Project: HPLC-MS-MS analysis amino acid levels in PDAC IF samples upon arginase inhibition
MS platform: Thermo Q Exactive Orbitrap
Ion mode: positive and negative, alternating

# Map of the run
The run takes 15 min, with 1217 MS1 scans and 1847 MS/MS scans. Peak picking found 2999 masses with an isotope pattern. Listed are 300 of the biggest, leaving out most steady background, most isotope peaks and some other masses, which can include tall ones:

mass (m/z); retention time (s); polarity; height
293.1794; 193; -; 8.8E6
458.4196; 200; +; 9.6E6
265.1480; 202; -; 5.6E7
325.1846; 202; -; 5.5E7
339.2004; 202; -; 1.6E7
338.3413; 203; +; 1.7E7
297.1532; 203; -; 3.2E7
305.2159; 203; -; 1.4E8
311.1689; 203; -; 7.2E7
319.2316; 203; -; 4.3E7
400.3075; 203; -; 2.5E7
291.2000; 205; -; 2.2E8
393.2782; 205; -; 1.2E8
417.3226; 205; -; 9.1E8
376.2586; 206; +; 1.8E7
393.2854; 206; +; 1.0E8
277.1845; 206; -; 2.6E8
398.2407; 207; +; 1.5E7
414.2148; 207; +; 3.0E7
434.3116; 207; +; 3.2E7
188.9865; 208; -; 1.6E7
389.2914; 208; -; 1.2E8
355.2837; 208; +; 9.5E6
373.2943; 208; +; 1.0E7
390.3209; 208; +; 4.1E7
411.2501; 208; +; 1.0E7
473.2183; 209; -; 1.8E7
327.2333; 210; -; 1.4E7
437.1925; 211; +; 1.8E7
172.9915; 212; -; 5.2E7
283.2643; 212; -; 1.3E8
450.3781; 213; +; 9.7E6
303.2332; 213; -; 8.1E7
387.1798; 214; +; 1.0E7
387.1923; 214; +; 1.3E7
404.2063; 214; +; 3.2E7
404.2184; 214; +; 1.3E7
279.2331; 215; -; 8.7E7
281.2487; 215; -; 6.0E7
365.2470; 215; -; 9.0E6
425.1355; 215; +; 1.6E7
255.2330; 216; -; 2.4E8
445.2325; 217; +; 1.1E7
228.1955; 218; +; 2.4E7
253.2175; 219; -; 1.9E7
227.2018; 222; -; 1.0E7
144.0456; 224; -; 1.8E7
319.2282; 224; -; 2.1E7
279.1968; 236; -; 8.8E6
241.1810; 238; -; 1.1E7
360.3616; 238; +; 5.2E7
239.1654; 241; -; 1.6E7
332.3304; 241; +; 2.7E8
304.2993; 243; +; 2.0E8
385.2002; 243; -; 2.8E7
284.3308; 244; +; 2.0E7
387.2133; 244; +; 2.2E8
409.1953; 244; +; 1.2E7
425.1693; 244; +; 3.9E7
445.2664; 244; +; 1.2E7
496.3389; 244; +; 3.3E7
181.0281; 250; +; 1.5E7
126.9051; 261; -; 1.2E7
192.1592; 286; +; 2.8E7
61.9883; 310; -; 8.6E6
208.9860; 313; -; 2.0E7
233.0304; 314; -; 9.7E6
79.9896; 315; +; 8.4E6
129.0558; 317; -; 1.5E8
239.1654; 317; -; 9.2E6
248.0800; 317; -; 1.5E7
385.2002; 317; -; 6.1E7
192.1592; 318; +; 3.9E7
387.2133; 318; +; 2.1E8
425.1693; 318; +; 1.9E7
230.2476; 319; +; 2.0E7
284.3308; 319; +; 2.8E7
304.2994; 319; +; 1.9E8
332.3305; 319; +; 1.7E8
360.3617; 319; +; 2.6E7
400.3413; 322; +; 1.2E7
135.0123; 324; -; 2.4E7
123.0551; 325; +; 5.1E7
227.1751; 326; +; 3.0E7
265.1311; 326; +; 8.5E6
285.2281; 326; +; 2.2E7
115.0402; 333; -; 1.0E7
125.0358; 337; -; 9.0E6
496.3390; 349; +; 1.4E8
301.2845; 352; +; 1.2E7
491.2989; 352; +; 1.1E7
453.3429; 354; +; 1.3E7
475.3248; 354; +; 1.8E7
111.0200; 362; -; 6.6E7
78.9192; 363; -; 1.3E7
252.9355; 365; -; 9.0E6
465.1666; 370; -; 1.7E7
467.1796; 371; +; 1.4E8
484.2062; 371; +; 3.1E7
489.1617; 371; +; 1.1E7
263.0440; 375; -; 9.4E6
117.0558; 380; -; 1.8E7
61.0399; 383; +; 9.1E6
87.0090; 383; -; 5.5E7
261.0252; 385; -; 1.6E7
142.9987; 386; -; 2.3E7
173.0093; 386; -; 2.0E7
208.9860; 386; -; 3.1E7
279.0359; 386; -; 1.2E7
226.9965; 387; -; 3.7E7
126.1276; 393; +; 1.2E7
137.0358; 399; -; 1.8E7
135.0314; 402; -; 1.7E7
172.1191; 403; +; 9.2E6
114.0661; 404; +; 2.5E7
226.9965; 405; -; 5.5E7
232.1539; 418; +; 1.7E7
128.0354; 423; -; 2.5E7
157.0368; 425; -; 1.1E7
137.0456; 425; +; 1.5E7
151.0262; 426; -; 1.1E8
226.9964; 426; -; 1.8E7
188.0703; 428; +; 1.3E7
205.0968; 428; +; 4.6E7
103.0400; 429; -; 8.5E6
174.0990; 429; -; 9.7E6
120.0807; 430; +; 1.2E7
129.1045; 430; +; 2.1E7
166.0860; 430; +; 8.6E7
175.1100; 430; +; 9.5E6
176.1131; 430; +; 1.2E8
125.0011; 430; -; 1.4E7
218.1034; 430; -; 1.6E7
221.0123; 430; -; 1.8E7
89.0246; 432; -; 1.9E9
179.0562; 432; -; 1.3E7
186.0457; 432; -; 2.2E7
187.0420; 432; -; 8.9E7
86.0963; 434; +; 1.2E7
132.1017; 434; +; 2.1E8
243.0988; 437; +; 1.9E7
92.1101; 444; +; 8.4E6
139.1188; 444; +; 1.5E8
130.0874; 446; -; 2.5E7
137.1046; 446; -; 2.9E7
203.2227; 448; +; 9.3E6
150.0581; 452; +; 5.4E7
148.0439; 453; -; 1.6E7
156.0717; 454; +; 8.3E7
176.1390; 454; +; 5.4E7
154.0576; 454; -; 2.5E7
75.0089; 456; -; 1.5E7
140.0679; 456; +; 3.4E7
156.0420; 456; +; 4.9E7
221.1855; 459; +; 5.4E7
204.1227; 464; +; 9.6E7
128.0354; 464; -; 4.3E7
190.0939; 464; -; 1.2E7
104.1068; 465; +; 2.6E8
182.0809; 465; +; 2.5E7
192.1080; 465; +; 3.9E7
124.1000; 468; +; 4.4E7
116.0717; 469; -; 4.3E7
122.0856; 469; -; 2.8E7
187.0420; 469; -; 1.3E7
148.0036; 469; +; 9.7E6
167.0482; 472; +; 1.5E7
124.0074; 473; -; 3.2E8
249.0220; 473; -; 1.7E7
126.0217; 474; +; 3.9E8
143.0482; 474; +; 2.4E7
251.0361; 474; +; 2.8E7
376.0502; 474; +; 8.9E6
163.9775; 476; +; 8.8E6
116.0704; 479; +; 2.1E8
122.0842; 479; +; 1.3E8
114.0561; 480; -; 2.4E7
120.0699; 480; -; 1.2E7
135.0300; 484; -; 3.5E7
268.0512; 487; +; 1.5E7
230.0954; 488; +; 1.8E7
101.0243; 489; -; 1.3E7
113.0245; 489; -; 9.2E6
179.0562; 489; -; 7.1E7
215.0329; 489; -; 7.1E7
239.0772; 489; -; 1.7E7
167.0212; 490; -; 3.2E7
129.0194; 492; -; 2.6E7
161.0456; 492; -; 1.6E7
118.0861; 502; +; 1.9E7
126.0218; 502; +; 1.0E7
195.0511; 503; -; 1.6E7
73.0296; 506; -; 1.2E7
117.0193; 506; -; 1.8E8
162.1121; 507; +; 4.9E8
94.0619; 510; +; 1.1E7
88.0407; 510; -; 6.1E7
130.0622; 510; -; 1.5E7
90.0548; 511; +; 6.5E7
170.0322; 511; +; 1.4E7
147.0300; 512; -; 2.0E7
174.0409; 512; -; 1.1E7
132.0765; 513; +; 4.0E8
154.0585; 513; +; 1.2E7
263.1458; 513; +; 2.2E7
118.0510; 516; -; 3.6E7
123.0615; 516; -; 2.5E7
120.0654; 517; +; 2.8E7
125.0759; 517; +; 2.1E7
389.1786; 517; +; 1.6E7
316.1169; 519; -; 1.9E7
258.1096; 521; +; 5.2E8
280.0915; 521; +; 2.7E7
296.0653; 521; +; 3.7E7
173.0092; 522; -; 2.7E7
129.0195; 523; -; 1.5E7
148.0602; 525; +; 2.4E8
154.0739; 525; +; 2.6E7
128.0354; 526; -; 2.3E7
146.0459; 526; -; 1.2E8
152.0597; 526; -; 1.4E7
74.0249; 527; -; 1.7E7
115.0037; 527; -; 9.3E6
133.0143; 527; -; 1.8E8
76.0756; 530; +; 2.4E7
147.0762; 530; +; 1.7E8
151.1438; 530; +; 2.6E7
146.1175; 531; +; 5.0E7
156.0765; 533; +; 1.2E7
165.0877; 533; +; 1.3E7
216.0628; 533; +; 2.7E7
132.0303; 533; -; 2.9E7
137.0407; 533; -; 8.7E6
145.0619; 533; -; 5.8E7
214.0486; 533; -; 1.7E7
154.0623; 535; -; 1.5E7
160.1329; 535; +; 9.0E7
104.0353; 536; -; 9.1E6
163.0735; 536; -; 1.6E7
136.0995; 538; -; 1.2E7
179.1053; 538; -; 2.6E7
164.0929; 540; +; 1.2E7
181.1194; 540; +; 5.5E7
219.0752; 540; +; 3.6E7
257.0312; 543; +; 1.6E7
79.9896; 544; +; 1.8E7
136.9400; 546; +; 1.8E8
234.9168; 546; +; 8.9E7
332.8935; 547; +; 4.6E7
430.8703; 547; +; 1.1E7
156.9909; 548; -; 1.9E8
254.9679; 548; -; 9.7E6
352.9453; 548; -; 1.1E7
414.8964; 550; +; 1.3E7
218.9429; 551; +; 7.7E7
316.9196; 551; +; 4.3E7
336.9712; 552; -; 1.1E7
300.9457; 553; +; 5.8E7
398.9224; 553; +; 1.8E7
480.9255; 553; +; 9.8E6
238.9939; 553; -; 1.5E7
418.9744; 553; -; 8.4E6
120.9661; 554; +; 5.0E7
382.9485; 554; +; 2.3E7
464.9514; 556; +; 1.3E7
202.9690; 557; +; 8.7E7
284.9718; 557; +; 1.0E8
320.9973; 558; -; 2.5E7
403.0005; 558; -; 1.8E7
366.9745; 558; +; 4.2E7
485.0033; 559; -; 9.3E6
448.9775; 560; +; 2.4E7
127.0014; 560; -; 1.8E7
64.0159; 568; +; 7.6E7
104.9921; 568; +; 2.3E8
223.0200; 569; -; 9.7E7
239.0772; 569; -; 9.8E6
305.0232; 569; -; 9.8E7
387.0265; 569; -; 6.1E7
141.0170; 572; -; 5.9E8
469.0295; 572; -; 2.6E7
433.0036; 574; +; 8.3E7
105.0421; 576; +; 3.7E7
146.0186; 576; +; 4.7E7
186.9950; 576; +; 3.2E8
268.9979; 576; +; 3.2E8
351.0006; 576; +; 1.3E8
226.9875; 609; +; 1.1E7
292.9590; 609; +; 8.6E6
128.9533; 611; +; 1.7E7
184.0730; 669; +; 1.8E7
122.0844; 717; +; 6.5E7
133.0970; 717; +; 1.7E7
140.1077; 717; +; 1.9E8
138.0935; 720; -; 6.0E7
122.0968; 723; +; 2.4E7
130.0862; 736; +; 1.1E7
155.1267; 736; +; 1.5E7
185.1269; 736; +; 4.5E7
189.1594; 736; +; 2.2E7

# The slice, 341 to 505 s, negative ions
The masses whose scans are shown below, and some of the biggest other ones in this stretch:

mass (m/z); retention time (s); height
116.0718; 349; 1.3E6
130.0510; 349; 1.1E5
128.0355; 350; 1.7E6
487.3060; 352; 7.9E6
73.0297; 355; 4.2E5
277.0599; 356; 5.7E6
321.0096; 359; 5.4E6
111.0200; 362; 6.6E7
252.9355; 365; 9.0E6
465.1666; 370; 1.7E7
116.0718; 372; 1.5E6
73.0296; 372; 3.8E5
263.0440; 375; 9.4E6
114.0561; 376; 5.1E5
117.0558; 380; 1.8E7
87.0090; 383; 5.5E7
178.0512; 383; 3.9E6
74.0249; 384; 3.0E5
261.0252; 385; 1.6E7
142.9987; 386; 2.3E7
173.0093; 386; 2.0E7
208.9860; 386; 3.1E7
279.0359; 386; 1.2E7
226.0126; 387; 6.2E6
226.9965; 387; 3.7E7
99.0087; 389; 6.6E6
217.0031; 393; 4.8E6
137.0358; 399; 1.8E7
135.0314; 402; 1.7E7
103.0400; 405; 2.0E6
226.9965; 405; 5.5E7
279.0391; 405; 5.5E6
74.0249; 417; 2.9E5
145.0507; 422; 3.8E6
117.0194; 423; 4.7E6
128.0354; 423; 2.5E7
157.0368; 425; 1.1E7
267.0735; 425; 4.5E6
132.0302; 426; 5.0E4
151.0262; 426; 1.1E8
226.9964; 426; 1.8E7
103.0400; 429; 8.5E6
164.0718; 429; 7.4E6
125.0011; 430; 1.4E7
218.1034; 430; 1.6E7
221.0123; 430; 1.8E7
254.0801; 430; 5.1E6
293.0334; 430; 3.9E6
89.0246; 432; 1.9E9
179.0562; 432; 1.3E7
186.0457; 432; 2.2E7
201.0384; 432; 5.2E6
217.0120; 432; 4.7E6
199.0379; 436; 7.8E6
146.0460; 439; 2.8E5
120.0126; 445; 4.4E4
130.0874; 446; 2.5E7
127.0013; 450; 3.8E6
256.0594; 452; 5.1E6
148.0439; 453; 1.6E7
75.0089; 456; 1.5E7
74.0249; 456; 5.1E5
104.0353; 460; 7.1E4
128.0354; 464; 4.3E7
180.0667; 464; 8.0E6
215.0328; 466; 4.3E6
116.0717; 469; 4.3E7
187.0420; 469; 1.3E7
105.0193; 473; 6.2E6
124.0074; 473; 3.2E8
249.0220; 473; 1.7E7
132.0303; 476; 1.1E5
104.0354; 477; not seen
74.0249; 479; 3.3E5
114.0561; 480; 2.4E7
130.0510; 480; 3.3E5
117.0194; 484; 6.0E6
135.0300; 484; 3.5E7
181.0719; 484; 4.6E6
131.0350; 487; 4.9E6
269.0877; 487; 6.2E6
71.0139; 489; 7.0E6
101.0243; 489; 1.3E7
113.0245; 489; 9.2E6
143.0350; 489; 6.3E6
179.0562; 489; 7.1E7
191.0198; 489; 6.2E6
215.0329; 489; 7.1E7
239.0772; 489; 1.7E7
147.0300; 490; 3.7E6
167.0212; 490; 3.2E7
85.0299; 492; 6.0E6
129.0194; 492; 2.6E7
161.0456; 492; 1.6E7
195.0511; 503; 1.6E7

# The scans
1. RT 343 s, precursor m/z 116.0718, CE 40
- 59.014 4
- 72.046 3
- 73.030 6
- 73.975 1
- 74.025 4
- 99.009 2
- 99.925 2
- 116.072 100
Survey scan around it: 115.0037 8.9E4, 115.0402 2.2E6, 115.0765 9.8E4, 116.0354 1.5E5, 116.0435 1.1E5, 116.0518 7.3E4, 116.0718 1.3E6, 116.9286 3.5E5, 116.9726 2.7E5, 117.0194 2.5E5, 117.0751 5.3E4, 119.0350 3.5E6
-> The ion is C5H10NO2-.
Peak assignments: 116.072 C5H10NO2- (precursor) | 74.025 C2H4NO2- | 73.030 C3H5O2- | 72.046 C3H6NO- | 59.014 C2H3O2-

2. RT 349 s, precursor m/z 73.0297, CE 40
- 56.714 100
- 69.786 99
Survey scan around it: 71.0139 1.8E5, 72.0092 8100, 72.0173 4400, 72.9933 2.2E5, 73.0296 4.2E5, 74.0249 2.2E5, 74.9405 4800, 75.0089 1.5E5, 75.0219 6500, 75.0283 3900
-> Tentative composition C3H5O2-. May be an in-source fragment. Some main peaks are unassigned, so the spectrum may be mixed.

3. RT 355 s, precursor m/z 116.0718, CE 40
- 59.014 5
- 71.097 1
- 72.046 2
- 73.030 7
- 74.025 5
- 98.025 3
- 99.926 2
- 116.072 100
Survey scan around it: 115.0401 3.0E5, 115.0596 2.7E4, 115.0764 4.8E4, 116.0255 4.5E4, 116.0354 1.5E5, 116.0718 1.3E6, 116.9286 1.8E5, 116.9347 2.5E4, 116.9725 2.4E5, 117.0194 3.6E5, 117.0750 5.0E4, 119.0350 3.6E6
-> The ion is C5H10NO2-.
Peak assignments: 116.072 C5H10NO2- (precursor) | 74.025 C2H4NO2- | 73.030 C3H5O2- | 72.046 C3H6NO- | 59.014 C2H3O2-

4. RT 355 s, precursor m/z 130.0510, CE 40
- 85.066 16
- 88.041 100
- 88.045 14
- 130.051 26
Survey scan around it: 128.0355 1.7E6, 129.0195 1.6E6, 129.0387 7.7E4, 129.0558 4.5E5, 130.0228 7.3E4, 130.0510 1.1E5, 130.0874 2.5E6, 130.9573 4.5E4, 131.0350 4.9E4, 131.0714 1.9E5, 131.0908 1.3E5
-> The ion is C5H8NO3-.
Peak assignments: 130.051 C5H8NO3- (precursor) | 88.041 C3H6NO2-

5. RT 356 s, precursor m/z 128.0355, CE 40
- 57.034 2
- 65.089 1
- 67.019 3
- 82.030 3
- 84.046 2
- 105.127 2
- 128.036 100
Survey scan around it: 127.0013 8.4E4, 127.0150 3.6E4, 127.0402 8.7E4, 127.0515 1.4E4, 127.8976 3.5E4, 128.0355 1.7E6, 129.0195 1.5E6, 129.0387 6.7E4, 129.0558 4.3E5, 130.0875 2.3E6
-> The ion is C5H6NO3-.
Peak assignments: 128.036 C5H6NO3- (precursor) | 84.046 C4H6NO- | 82.030 C4H4NO- | 67.019 C4H3O- | 57.034 C3H5O-

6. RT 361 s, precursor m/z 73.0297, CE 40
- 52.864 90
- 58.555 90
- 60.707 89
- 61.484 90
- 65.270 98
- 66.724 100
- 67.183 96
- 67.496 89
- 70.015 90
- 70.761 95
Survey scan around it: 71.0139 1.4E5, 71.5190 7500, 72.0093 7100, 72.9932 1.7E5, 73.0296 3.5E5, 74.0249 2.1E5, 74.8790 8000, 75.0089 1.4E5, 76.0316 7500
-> Tentative composition C3H5O2-. May be an in-source fragment. Some main peaks are unassigned, so the spectrum may be mixed.

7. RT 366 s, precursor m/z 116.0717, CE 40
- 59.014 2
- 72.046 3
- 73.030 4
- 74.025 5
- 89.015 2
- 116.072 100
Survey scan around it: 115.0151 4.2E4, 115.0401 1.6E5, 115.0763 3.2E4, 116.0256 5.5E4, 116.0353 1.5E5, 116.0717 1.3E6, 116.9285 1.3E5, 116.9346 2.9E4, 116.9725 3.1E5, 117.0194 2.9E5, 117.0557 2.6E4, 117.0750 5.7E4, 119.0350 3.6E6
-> The ion is C5H10NO2-. Class: Carboxylic acids and derivatives.
Peak assignments: 116.072 C5H10NO2- (precursor) | 74.025 C2H4NO2- | 73.030 C3H5O2- | 72.046 C3H6NO- | 59.014 C2H3O2-

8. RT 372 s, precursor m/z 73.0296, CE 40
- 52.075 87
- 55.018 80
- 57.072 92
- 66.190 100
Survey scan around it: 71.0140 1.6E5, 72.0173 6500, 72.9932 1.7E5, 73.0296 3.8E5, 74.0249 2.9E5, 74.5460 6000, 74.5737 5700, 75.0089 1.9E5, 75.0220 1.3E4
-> Tentative composition C3H5O2-. May be an in-source fragment. Some main peaks are unassigned, so the spectrum may be mixed.

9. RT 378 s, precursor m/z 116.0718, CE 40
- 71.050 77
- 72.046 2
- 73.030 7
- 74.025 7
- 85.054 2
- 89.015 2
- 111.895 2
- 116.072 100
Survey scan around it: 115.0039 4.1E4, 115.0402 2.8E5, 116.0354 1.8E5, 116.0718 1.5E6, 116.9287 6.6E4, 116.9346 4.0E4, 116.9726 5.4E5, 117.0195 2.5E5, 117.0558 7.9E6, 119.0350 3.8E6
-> The ion is C5H10NO2-.
Peak assignments: 116.072 C5H10NO2- (precursor) | 74.025 C2H4NO2- | 73.030 C3H5O2- | 71.050 C4H7O-

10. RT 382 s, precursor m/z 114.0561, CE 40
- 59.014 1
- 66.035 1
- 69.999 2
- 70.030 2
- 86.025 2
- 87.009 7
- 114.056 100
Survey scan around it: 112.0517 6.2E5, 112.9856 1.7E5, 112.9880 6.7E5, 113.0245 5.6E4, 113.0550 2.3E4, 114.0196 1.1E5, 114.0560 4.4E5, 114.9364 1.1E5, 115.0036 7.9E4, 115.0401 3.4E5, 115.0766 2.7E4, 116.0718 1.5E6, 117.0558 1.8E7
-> The ion is C5H8NO2-.

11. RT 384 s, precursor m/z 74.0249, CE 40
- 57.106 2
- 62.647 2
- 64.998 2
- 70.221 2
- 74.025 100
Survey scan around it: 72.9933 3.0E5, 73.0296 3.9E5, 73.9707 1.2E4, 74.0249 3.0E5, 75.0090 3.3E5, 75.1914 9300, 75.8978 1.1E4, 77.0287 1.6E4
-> The ion is C2H4NO2-. May be an in-source fragment.

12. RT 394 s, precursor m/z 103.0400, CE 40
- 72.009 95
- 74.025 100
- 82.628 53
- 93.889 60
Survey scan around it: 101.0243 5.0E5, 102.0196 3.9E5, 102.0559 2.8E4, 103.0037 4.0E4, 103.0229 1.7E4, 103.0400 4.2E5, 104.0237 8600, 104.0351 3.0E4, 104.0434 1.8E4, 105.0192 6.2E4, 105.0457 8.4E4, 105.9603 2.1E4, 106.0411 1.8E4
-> The ion is C4H7O3-. Some main peaks are unassigned, so the spectrum may be mixed.

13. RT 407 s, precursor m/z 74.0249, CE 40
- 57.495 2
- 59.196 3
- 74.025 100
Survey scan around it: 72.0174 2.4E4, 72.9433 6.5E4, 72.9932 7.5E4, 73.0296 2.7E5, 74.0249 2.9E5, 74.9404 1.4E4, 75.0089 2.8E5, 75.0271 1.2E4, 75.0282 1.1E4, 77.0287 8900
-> The ion is C2H4NO2-. May be an in-source fragment.

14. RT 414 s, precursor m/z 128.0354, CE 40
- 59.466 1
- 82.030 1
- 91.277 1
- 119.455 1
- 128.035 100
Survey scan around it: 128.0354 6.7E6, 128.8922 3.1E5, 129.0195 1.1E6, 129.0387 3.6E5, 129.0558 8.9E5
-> The ion is C5H6NO3-. A better scan would help confirm this.

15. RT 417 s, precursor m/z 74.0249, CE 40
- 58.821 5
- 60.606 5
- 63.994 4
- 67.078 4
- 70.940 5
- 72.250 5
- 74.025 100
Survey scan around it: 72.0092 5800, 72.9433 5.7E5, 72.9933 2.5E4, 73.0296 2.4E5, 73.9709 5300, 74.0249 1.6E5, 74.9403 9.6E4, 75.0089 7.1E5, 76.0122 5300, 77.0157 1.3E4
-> Tentative composition C2H4NO2-. May be an in-source fragment.

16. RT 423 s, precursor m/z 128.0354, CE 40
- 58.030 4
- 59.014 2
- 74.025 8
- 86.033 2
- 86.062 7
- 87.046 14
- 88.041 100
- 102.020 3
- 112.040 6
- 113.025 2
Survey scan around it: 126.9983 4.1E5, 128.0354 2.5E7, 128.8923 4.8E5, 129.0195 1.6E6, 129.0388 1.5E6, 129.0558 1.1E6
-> Tentative composition C5H6NO3-.
Peak assignments: 74.025 C2H4NO2- | 58.030 C2H4NO-

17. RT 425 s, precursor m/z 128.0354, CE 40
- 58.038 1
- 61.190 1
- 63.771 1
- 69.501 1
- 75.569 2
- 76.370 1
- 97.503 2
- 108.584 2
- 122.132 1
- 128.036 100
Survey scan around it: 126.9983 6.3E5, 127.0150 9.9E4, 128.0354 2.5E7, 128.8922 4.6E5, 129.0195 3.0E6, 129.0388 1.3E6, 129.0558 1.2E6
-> The ion is C5H6NO3-. A better scan would help confirm this.

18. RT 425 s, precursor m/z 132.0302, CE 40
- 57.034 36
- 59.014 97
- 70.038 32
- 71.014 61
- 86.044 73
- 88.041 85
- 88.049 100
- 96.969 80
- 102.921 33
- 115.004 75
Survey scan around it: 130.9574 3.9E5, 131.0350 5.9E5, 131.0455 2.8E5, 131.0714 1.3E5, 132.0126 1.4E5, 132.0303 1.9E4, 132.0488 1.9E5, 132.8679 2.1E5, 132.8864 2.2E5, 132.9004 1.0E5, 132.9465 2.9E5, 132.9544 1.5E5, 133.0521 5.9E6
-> The ion is C4H6NO4-. The spectrum may be mixed.
Peak assignments: 115.004 C4H3O4- | 88.041 C3H6NO2- | 71.014 C3H3O2- | 59.014 C2H3O2- | 57.034 C3H5O-

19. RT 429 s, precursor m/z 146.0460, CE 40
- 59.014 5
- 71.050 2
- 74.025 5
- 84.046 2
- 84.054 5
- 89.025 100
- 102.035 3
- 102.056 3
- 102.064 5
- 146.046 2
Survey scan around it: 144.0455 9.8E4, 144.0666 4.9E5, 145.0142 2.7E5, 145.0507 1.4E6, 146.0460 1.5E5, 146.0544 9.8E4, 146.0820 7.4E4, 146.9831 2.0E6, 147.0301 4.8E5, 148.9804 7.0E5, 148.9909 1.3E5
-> Likely formula C5H9NO4 ([M-H]-, ion C5H8NO4-).
Peak assignments: 146.046 C5H8NO4- (precursor) | 89.025 C3H5O3- | 74.025 C2H4NO2- | 59.014 C2H3O2-

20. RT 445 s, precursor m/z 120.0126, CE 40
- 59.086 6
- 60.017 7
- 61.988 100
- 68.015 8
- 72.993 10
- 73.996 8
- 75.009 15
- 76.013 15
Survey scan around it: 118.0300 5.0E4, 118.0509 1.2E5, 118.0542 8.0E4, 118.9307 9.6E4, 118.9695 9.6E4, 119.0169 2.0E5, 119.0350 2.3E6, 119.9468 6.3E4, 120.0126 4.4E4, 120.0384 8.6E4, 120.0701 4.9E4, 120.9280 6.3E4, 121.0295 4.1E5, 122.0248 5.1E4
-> No confident formula. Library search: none. The spectrum may be mixed.

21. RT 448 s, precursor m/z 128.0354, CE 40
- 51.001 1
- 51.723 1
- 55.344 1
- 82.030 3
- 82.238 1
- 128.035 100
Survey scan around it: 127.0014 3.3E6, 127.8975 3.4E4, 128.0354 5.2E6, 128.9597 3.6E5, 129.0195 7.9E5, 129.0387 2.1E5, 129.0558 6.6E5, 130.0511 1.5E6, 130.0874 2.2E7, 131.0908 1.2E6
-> The ion is C5H6NO3-. A better scan would help confirm this.

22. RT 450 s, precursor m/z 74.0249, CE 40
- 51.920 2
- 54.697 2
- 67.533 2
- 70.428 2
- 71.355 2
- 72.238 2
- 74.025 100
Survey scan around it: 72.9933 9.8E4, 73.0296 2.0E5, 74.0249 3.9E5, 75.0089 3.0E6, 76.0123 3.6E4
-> The ion is C2H4NO2-. May be an in-source fragment.

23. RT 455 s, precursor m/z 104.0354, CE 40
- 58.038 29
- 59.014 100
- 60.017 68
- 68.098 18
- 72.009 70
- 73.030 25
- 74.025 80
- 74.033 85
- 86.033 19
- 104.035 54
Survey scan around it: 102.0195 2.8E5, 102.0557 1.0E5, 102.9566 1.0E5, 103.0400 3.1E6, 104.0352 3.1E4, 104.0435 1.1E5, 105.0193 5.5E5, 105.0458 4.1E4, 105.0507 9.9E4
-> Mass differences fit CH2O to 74.025, CH4O to 72.009, CH3NO to 59.014. Small ions: 74.025 C2H4NO2-, 73.030 C3H5O2-, 72.009 C2H2NO2-, 59.014 C2H3O2-. Commonly read as 74.025 (glycinate), though other structures fit. No confident formula. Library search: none. The spectrum may be mixed.

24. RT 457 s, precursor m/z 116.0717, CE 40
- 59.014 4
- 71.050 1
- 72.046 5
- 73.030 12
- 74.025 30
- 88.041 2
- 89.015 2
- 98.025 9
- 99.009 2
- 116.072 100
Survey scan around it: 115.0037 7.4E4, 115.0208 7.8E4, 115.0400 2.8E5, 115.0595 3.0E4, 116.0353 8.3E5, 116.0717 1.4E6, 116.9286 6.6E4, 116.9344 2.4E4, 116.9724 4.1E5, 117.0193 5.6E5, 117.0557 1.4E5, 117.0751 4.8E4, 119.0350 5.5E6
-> The ion is C5H10NO2-.
Peak assignments: 116.072 C5H10NO2- (precursor) | 88.041 C3H6NO2- | 74.025 C2H4NO2- | 73.030 C3H5O2- | 72.046 C3H6NO- | 71.050 C4H7O- | 59.014 C2H3O2-

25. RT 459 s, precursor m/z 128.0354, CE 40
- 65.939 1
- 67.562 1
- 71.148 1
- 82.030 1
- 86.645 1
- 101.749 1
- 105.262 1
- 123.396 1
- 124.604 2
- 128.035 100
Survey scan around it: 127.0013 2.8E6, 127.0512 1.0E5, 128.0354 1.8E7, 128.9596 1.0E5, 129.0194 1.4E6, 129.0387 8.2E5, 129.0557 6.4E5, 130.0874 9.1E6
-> The ion is C5H6NO3-. A better scan would help confirm this.

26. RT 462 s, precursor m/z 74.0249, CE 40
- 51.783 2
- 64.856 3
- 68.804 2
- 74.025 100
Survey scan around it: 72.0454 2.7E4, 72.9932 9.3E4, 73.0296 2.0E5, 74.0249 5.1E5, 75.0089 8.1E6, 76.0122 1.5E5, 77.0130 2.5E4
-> The ion is C2H4NO2-. May be an in-source fragment.

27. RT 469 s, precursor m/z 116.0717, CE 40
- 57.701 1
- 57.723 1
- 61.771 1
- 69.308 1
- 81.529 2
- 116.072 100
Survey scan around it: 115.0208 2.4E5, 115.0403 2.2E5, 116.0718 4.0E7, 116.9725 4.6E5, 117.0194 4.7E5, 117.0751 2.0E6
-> The ion is C5H10NO2-. A better scan would help confirm this.

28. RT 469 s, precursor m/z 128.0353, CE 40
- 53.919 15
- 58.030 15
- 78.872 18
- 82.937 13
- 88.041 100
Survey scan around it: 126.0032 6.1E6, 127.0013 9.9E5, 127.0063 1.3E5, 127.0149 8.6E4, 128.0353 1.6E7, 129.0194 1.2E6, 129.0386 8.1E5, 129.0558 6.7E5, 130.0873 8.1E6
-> The ion is C5H6NO3-.
Peak assignments: 58.030 C2H4NO-

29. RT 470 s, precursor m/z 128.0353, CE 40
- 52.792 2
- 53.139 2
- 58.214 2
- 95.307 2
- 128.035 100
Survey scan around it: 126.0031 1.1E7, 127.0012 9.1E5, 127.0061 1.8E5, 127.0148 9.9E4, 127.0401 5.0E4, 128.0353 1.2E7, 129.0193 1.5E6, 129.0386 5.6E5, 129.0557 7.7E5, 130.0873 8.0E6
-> Tentative composition C5H6NO3-. A better scan would help confirm this.

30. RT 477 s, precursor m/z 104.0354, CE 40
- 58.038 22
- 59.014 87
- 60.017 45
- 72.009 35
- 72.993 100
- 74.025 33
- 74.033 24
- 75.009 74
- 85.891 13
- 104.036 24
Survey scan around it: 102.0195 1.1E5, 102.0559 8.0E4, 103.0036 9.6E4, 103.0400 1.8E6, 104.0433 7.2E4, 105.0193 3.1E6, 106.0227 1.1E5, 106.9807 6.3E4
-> Likely formula C3H7NO3 ([M-H]-, ion C3H6NO3-).
Peak assignments: 104.036 C3H6NO3- (precursor) | 75.009 C2H3O3- | 74.025 C2H4NO2- | 72.993 C2HO3- | 72.009 C2H2NO2- | 59.014 C2H3O2-

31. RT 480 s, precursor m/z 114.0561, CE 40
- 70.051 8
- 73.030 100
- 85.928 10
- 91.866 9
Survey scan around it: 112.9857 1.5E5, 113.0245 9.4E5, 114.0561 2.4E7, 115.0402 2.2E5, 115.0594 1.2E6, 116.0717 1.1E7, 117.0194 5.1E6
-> The ion is C5H8NO2-.
Peak assignments: 73.030 C3H5O2-

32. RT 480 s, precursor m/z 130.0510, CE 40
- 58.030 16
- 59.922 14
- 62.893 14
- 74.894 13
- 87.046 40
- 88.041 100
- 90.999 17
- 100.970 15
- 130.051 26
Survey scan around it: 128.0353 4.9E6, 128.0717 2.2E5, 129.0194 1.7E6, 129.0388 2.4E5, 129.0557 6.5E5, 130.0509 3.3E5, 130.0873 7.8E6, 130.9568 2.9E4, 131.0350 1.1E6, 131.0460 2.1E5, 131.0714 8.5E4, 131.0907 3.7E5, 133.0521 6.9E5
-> The ion is C5H8NO3-.
Peak assignments: 130.051 C5H8NO3- (precursor) | 88.041 C3H6NO2- | 87.046 C4H7O2- | 58.030 C2H4NO-

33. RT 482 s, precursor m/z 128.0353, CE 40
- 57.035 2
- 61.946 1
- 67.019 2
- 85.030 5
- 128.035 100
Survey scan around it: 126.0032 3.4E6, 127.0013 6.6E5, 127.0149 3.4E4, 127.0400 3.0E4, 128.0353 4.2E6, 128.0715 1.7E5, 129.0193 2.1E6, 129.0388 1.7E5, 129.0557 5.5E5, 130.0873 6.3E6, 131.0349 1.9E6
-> The ion is C5H6NO3-.
Peak assignments: 128.035 C5H6NO3- (precursor) | 85.030 C4H5O2- | 67.019 C4H3O- | 57.035 C3H5O-

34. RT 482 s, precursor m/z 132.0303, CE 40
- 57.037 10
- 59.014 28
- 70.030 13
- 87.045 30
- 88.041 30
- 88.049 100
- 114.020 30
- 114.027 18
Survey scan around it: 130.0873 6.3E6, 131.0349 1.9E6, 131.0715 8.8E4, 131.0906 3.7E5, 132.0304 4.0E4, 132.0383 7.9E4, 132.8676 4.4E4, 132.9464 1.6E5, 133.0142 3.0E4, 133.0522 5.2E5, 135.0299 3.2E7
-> The ion is C4H6NO4-. The spectrum may be mixed.

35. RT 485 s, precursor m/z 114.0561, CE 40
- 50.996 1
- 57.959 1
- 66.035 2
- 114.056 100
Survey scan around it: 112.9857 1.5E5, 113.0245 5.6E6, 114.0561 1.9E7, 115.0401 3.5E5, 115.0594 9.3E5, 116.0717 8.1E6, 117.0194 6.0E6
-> Tentative composition C5H8NO2-.

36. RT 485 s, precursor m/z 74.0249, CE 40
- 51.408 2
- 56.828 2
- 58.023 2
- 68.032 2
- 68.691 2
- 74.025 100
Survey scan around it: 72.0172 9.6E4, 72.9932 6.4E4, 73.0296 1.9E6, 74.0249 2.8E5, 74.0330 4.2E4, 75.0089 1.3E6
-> The ion is C2H4NO2-. May be an in-source fragment.

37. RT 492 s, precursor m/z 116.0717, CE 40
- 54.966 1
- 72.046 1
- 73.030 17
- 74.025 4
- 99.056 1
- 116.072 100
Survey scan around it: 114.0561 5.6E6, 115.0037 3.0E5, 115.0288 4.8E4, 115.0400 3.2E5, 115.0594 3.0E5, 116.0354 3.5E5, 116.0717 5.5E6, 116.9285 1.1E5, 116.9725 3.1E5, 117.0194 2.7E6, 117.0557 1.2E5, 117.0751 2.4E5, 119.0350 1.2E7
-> The ion is C5H10NO2-.
Peak assignments: 116.072 C5H10NO2- (precursor) | 74.025 C2H4NO2- | 73.030 C3H5O2- | 72.046 C3H6NO-

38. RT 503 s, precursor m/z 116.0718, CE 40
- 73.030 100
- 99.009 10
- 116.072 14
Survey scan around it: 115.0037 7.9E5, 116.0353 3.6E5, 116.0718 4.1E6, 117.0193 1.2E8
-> The ion is C5H10NO2-.
Peak assignments: 116.072 C5H10NO2- (precursor) | 73.030 C3H5O2-

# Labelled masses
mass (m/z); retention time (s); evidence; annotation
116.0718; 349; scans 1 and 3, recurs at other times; C5H10NO2- (perhaps background, or a peak's tail)
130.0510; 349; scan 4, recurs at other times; C5H8NO3- (perhaps background, or a peak's tail)
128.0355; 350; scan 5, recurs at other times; C5H6NO3- (perhaps background, or a peak's tail)
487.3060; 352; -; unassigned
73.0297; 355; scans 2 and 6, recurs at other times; tentatively C3H5O2- (the spectrum may be mixed) (perhaps background, or a peak's tail)
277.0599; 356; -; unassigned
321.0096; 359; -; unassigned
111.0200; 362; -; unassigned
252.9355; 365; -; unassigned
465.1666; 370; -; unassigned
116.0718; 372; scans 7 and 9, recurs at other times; C5H10NO2- (perhaps background, or a peak's tail)
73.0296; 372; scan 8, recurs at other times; tentatively C3H5O2- (the spectrum may be mixed) (perhaps background, or a peak's tail)
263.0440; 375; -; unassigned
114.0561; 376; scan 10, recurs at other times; probably C5H8NO2- (perhaps background, or a peak's tail)
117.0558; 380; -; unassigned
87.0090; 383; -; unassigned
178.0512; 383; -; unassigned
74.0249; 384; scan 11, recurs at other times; probably C2H4NO2- (perhaps background, or a peak's tail)
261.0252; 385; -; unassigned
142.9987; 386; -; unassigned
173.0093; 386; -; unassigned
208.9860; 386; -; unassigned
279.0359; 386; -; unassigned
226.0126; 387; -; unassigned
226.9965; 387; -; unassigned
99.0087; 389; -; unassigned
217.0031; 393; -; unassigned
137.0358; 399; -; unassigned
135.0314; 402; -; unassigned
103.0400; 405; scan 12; probably C4H7O3- (the spectrum may be mixed)
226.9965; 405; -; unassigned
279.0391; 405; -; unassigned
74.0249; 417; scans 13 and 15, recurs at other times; probably C2H4NO2- (perhaps background, or a peak's tail)
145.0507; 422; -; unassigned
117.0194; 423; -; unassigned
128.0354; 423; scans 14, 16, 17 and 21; probably C5H6NO3-
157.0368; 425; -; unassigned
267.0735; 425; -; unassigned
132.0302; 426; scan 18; C4H6NO4- (the spectrum may be mixed)
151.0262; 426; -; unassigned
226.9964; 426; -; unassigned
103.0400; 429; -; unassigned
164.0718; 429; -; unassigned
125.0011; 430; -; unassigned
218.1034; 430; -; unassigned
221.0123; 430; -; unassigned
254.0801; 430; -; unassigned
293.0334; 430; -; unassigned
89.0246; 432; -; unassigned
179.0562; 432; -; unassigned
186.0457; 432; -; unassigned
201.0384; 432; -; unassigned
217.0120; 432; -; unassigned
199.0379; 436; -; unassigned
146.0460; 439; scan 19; probably C5H9NO4 [M-H]-
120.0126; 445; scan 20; unassigned
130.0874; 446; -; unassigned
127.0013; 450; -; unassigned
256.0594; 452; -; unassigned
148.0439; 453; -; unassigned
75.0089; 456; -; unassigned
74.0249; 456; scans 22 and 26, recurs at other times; probably C2H4NO2- (perhaps background, or a peak's tail)
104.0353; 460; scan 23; unassigned
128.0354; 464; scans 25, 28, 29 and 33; probably C5H6NO3-
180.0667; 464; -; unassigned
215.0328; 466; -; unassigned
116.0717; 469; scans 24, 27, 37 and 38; C5H10NO2-
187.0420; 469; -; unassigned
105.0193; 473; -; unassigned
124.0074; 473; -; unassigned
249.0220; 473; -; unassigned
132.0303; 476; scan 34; probably C4H6NO4- (the spectrum may be mixed)
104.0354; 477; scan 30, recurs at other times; probably C3H7NO3 [M-H]- (not in the survey scan, so doubtful) (perhaps background, or a peak's tail)
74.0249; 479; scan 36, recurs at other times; probably C2H4NO2- (perhaps background, or a peak's tail)
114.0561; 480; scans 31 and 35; C5H8NO2-
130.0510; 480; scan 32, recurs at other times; C5H8NO3- (perhaps background, or a peak's tail)
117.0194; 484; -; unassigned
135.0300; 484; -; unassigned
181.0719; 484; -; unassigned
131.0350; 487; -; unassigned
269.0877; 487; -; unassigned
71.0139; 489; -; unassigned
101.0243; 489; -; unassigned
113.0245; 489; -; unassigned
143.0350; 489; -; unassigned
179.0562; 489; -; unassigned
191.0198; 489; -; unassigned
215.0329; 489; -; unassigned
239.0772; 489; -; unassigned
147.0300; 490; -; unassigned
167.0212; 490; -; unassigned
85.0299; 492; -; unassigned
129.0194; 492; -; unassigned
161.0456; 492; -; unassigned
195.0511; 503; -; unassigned